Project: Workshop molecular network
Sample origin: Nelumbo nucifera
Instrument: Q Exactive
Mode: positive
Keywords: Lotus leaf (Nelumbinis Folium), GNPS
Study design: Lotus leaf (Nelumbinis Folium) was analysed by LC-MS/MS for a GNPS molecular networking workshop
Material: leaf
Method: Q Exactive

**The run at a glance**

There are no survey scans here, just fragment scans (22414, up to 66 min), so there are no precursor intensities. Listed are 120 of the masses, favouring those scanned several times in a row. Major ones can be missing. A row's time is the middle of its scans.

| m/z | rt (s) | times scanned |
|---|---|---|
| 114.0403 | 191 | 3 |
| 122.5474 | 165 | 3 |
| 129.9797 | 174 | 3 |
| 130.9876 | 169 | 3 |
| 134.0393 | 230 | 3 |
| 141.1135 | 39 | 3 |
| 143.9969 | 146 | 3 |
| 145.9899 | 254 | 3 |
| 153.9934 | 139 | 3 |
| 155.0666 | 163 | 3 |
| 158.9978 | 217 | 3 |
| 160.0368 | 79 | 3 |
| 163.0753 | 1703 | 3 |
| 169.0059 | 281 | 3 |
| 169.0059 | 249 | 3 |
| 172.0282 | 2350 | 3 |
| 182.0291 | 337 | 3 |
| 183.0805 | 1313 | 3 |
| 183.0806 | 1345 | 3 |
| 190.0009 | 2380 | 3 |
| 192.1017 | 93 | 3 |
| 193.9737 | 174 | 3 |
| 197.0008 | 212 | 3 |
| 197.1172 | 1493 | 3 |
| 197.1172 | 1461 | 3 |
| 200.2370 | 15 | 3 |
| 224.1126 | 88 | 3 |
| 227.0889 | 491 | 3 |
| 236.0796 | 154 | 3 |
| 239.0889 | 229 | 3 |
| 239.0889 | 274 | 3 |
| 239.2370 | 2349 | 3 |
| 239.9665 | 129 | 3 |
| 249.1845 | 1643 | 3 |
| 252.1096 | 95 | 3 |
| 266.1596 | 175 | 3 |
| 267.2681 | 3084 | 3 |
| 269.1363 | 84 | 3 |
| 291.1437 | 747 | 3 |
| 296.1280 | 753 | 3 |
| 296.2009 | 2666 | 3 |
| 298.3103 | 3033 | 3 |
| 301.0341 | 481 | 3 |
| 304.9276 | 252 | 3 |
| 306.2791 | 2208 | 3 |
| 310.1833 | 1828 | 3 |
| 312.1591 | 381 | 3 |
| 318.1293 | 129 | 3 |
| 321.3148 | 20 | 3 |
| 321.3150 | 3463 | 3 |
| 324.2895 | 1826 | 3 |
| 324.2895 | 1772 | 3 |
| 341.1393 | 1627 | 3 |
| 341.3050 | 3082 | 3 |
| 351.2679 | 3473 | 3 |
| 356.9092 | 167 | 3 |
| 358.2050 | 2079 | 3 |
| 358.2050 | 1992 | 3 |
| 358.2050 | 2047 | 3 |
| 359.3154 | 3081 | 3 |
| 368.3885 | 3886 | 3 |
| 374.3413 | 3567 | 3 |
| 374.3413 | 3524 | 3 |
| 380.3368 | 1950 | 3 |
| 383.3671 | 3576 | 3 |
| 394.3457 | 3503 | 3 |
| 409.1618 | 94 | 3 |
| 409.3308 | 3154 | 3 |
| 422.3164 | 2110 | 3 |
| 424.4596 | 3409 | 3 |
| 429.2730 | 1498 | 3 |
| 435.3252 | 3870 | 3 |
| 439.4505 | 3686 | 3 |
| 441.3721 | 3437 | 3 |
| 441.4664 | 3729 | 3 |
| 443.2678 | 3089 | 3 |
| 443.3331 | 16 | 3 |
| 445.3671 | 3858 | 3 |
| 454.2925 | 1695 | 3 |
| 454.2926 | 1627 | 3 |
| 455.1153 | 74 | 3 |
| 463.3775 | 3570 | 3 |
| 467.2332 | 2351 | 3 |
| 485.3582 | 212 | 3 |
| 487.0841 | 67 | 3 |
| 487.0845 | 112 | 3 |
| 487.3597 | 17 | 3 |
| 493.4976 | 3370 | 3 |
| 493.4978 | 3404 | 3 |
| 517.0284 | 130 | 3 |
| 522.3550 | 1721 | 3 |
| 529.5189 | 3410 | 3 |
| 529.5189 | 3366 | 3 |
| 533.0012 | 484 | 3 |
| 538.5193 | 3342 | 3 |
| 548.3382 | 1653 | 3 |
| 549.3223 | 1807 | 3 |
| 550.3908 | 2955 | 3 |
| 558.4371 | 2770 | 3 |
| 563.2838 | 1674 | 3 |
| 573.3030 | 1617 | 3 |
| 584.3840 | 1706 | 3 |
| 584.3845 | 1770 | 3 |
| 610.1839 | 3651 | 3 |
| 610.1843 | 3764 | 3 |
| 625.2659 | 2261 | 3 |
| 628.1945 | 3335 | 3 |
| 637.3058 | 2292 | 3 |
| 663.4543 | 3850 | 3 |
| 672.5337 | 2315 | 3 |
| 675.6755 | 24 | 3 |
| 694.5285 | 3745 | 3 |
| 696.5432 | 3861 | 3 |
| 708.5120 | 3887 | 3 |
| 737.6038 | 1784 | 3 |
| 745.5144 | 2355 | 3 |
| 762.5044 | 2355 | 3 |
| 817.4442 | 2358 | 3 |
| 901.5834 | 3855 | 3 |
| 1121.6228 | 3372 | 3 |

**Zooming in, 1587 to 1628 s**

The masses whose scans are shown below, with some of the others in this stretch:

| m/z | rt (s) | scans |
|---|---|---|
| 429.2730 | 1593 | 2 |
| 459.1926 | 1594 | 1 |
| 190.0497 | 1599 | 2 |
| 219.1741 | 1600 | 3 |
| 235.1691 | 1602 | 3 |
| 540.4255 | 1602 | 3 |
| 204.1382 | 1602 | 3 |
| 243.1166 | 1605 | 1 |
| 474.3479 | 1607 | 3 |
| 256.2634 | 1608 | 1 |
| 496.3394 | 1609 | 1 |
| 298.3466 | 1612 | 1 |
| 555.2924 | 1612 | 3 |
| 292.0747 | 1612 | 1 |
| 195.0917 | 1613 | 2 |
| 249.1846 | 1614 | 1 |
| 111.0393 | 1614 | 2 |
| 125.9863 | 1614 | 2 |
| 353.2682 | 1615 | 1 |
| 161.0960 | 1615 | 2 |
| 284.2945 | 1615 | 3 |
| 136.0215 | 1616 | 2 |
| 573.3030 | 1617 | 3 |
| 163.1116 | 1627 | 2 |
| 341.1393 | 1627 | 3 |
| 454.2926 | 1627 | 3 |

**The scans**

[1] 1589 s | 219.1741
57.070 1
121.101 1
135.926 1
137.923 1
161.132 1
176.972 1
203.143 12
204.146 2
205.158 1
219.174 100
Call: The ion is C15H23O+. Possibly formed in the source. Confidence 1.00.
Peak assignments: 219.174: C15H23O+ precursor; 205.158: C14H21O+; 203.143: C14H19O+; 161.132: C12H17+; 121.101: C9H13+; 57.070: C4H9+

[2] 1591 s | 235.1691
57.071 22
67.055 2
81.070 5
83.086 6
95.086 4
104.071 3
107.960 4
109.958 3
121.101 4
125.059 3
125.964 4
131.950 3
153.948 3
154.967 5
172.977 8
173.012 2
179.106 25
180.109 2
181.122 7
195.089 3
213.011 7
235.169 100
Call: The ion is C15H23O2+. Confidence 1.00.
Peak assignments: 235.169: C15H23O2+ precursor; 181.122: C11H17O2+; 179.106: C11H15O2+; 125.059: C7H9O2+; 121.101: C9H13+; 95.086: C7H11+; 83.086: C6H11+; 81.070: C6H9+; 67.055: C5H7+; 57.071: C4H9+

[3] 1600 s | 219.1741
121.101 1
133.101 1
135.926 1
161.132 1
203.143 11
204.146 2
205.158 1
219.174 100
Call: Likely formula C15H22O ([M+H]+, ion C15H23O+). Confidence 0.93.
Ranked candidates for C15H22O [M+H]+: 3,5-Di-tert-butylbenzaldehyde, CC(C)(C)c1cc(C=O)cc(C(C)(C)C)c1: 16%; other: 84%
Peak assignments: 219.174: C15H23O+ precursor; 205.158: C14H21O+; 203.143: C14H19O+; 161.132: C12H17+; 133.101: C10H13+; 121.101: C9H13+

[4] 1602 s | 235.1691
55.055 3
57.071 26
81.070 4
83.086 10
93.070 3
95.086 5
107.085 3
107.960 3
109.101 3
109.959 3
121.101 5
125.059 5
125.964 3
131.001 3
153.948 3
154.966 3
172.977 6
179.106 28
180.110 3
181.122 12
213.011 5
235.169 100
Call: The ion is C15H23O2+. Confidence 1.00.
Ranked candidates: 3,5-Ditert-butyl-4-hydroxybenzaldehyde, CC(C)(C)c1cc(C=O)cc(C(C)(C)C)c1O as [M+H]+: 25%; CC1(OO)C=C(C(C)(C)C)C(=O)C(C(C)(C)C)=C1 as [M+H-H2O]+: 4%; other: 71%
Peak assignments: 235.169: C15H23O2+ precursor; 181.122: C11H17O2+; 179.106: C11H15O2+; 125.059: C7H9O2+; 121.101: C9H13+; 109.101: C8H13+; 107.085: C8H11+; 95.086: C7H11+; 93.070: C7H9+; 83.086: C6H11+; 81.070: C6H9+; 57.071: C4H9+; 55.055: C4H7+

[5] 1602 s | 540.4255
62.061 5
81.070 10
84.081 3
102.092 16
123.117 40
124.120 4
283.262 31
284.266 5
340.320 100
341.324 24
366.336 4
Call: Likely formula C31H57NO6 ([M+H]+, ion C31H58NO6+).

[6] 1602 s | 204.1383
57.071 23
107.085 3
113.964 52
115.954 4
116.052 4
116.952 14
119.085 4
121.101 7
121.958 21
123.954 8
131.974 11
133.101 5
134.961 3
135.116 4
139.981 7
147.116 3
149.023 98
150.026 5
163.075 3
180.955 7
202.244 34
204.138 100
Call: Tentative composition C13H18NO+. Some main peaks are unassigned, so the spectrum may be mixed.

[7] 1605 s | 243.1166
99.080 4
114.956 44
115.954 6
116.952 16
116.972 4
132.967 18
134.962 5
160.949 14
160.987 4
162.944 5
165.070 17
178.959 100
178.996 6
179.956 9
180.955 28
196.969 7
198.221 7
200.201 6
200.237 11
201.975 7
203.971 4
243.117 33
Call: Tentative composition C19H15+. A better scan would help confirm this. Some main peaks are unassigned, so the spectrum may be mixed.

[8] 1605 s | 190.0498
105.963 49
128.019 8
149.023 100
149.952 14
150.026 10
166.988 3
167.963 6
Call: Tentative composition C10H8NO3+. Confidence 0.53.
Peak assignments: 149.023: C8H5O3+

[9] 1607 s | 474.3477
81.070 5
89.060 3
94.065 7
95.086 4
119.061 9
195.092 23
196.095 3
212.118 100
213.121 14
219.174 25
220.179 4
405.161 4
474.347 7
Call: Small ions: 119.061 C7H7N2+, 94.065 C6H8N+. No confident formula. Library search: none.

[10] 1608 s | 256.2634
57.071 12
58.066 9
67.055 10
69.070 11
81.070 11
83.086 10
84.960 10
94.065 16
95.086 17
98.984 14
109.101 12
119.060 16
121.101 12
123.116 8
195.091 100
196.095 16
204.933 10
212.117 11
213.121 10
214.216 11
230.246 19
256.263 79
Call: Tentative composition C16H34NO+.

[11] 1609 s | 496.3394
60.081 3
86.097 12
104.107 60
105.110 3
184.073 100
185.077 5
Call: [M+H]+ of LPC 16:0, C24H50NO7P (rule-based lipid annotation).
Peak assignments: 184.073: C5H15NO4P+; 104.107: C5H14NO+; 86.097: C5H12N+

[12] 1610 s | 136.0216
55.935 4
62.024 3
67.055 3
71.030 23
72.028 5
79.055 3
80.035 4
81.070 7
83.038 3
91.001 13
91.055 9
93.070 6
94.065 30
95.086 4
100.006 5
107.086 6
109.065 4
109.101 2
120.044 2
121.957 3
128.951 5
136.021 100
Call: Tentative composition C7H6NS+. The call may need more than this one scan.

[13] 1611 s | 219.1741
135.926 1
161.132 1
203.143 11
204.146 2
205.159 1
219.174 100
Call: Likely formula C15H22O ([M+H]+, ion C15H23O+). Confidence 0.78.
Ranked candidates for C15H22O [M+H]+: 2,2,3,4,5,6,7-heptamethyl-4H-1-benzofuran, CC1=C2OC(C)(C)C(C)=C2C(C)C(C)=C1C: 15%; other: 85%
Peak assignments: 219.174: C15H23O+ precursor; 205.159: C14H21O+; 203.143: C14H19O+; 161.132: C12H17+

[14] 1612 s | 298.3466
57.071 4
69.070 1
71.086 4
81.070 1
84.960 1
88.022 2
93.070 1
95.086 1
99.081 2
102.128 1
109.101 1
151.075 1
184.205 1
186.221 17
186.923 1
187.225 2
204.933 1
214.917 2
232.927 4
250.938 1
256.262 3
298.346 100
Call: The ion is C20H44N+. Confidence 0.99.
Peak assignments: 298.346: C20H44N+ precursor; 186.221: C12H28N+; 184.205: C12H26N+; 102.128: C6H16N+; 71.086: C5H11+; 69.070: C5H9+; 57.071: C4H9+

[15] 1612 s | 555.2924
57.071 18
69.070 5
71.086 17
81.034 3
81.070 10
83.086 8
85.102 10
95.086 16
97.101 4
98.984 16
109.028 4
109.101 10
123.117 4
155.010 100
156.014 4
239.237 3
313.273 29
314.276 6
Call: Likely the lipid LPI 16:0 (C25H49O12P, [M+H-H2O]+). Confidence 0.82.
Peak assignments: 155.010: C3H8O5P+; 123.117: C9H15+; 109.101: C8H13+; 109.028: C6H5O2+; 98.984: H4O4P+; 97.101: C7H13+; 95.086: C7H11+; 85.102: C6H13+; 83.086: C6H11+; 81.070: C6H9+; 71.086: C5H11+; 69.070: C5H9+; 57.071: C4H9+

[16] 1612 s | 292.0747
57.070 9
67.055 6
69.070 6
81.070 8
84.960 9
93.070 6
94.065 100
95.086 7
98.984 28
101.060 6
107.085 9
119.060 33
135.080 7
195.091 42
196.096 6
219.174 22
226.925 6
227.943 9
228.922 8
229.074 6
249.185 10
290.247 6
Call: Tentative composition C13H14N3O3S+. Confidence 0.63.
Ranked candidates for C13H13N3O3S [M+H]+: 1-phenyl-3-(4-sulfamoylphenyl)urea, NS(=O)(=O)c1ccc(NC(=O)Nc2ccccc2)cc1: 29%; 1-phenyl-3-(3-sulfamoylphenyl)urea, NS(=O)(=O)c1cccc(NC(=O)Nc2ccccc2)c1: 4%; other: 67%
Peak assignments: 195.091: C13H11N2+; 135.080: C9H11O+; 119.060: C7H7N2+; 107.085: C8H11+; 101.060: C5H9O2+; 95.086: C7H11+; 94.065: C6H8N+; 93.070: C7H9+; 81.070: C6H9+; 69.070: C5H9+; 67.055: C5H7+; 57.070: C4H9+

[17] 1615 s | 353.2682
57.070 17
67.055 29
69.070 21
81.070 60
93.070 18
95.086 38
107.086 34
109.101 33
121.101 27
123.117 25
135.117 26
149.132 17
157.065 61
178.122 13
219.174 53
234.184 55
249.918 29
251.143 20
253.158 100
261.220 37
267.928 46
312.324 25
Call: The ion is C21H37O4+. Confidence 1.00.
Peak assignments: 219.174: C15H23O+; 157.065: C11H9O+; 149.132: C11H17+; 135.117: C10H15+; 123.117: C9H15+; 121.101: C9H13+; 109.101: C8H13+; 107.086: C8H11+; 95.086: C7H11+; 93.070: C7H9+; 81.070: C6H9+; 69.070: C5H9+; 67.055: C5H7+; 57.070: C4H9+

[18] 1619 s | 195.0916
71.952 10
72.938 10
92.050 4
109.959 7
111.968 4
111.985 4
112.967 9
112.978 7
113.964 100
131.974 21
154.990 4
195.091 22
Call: Reads as inorganic or metal-containing ion. Confidence 0.80.

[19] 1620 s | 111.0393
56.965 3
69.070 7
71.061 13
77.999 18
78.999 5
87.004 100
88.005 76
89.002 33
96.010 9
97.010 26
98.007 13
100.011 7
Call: No confident formula. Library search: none.

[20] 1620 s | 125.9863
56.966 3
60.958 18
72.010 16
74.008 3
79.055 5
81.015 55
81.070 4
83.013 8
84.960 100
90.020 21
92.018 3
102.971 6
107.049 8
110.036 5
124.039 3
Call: No confident formula. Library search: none.

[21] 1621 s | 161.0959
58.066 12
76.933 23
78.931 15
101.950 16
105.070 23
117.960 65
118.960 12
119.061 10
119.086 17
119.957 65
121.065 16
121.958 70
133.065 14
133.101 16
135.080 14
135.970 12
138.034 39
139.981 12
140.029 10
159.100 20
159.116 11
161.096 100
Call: Tentative composition C11H13O+. The call may need more than this one scan. Some main peaks are unassigned, so the spectrum may be mixed.

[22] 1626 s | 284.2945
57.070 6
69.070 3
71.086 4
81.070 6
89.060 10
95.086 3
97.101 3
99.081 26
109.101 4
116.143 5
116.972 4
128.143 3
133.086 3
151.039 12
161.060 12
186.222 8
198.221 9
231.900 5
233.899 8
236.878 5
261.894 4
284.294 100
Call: Likely formula C18H37NO ([M+H]+, ion C18H38NO+). Confidence 0.85.
Peak assignments: 284.294: C18H38NO+ precursor; 198.221: C13H28N+; 186.222: C12H28N+; 128.143: C8H18N+; 116.143: C7H18N+; 109.101: C8H13+; 99.081: C6H11O+; 97.101: C7H13+; 95.086: C7H11+; 81.070: C6H9+; 71.086: C5H11+; 69.070: C5H9+; 57.070: C4H9+

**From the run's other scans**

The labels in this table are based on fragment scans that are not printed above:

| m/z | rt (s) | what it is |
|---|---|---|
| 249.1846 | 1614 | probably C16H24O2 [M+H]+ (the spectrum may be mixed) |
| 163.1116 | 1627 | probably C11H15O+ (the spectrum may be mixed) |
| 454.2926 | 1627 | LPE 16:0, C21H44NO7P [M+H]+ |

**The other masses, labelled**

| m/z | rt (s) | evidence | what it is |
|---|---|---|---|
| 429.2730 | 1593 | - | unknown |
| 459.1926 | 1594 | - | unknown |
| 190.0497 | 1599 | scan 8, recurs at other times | tentatively C10H8NO3+ (perhaps background, or a peak's tail) |
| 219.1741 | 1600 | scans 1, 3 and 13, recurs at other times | probably C15H22O [M+H]+ (perhaps background, or a peak's tail) |
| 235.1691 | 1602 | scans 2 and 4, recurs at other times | C15H23O2+ (perhaps background, or a peak's tail) |
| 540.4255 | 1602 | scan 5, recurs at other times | probably C31H57NO6 [M+H]+ (perhaps background, or a peak's tail) |
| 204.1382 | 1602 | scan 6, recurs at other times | tentatively C13H18NO+ (the spectrum may be mixed) (perhaps background, or a peak's tail) |
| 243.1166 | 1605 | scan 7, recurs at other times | tentatively C19H15+ (the spectrum may be mixed) (perhaps background, or a peak's tail) |
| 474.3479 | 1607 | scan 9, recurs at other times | unknown (perhaps background, or a peak's tail) |
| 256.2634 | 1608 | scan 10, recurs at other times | tentatively C16H34NO+ (perhaps background, or a peak's tail) |
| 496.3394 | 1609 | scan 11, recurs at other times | LPC 16:0, C24H50NO7P [M+H]+ (perhaps background, or a peak's tail) |
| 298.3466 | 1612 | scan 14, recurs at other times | C20H44N+ (perhaps background, or a peak's tail) |
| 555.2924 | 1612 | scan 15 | likely LPI 16:0, C25H49O12P [M+H-H2O]+ |
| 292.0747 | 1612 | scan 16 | tentatively C13H14N3O3S+ |
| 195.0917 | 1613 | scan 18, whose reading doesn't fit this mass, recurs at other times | unknown (perhaps background, or a peak's tail) |
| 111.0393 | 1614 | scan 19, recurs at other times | unknown (perhaps background, or a peak's tail) |
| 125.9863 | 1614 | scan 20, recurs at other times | unknown (perhaps background, or a peak's tail) |
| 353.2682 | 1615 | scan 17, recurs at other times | C21H37O4+ (perhaps background, or a peak's tail) |
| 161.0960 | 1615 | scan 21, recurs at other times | tentatively C11H13O+ (the spectrum may be mixed) (perhaps background, or a peak's tail) |
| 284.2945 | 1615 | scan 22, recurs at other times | probably C18H37NO [M+H]+ (perhaps background, or a peak's tail) |
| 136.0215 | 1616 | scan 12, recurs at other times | tentatively C7H6NS+ (perhaps background, or a peak's tail) |
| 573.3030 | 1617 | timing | probably [M+H]+ of the molecule that gives 555.2924 (likely LPI 16:0) |
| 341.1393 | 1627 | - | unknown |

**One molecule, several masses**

- At 1612 s, 2 masses probably come from one molecule, likely LPI 16:0 (C25H49O12P): 555.2924 [M+H-H2O]+ and 573.3030 [M+H]+.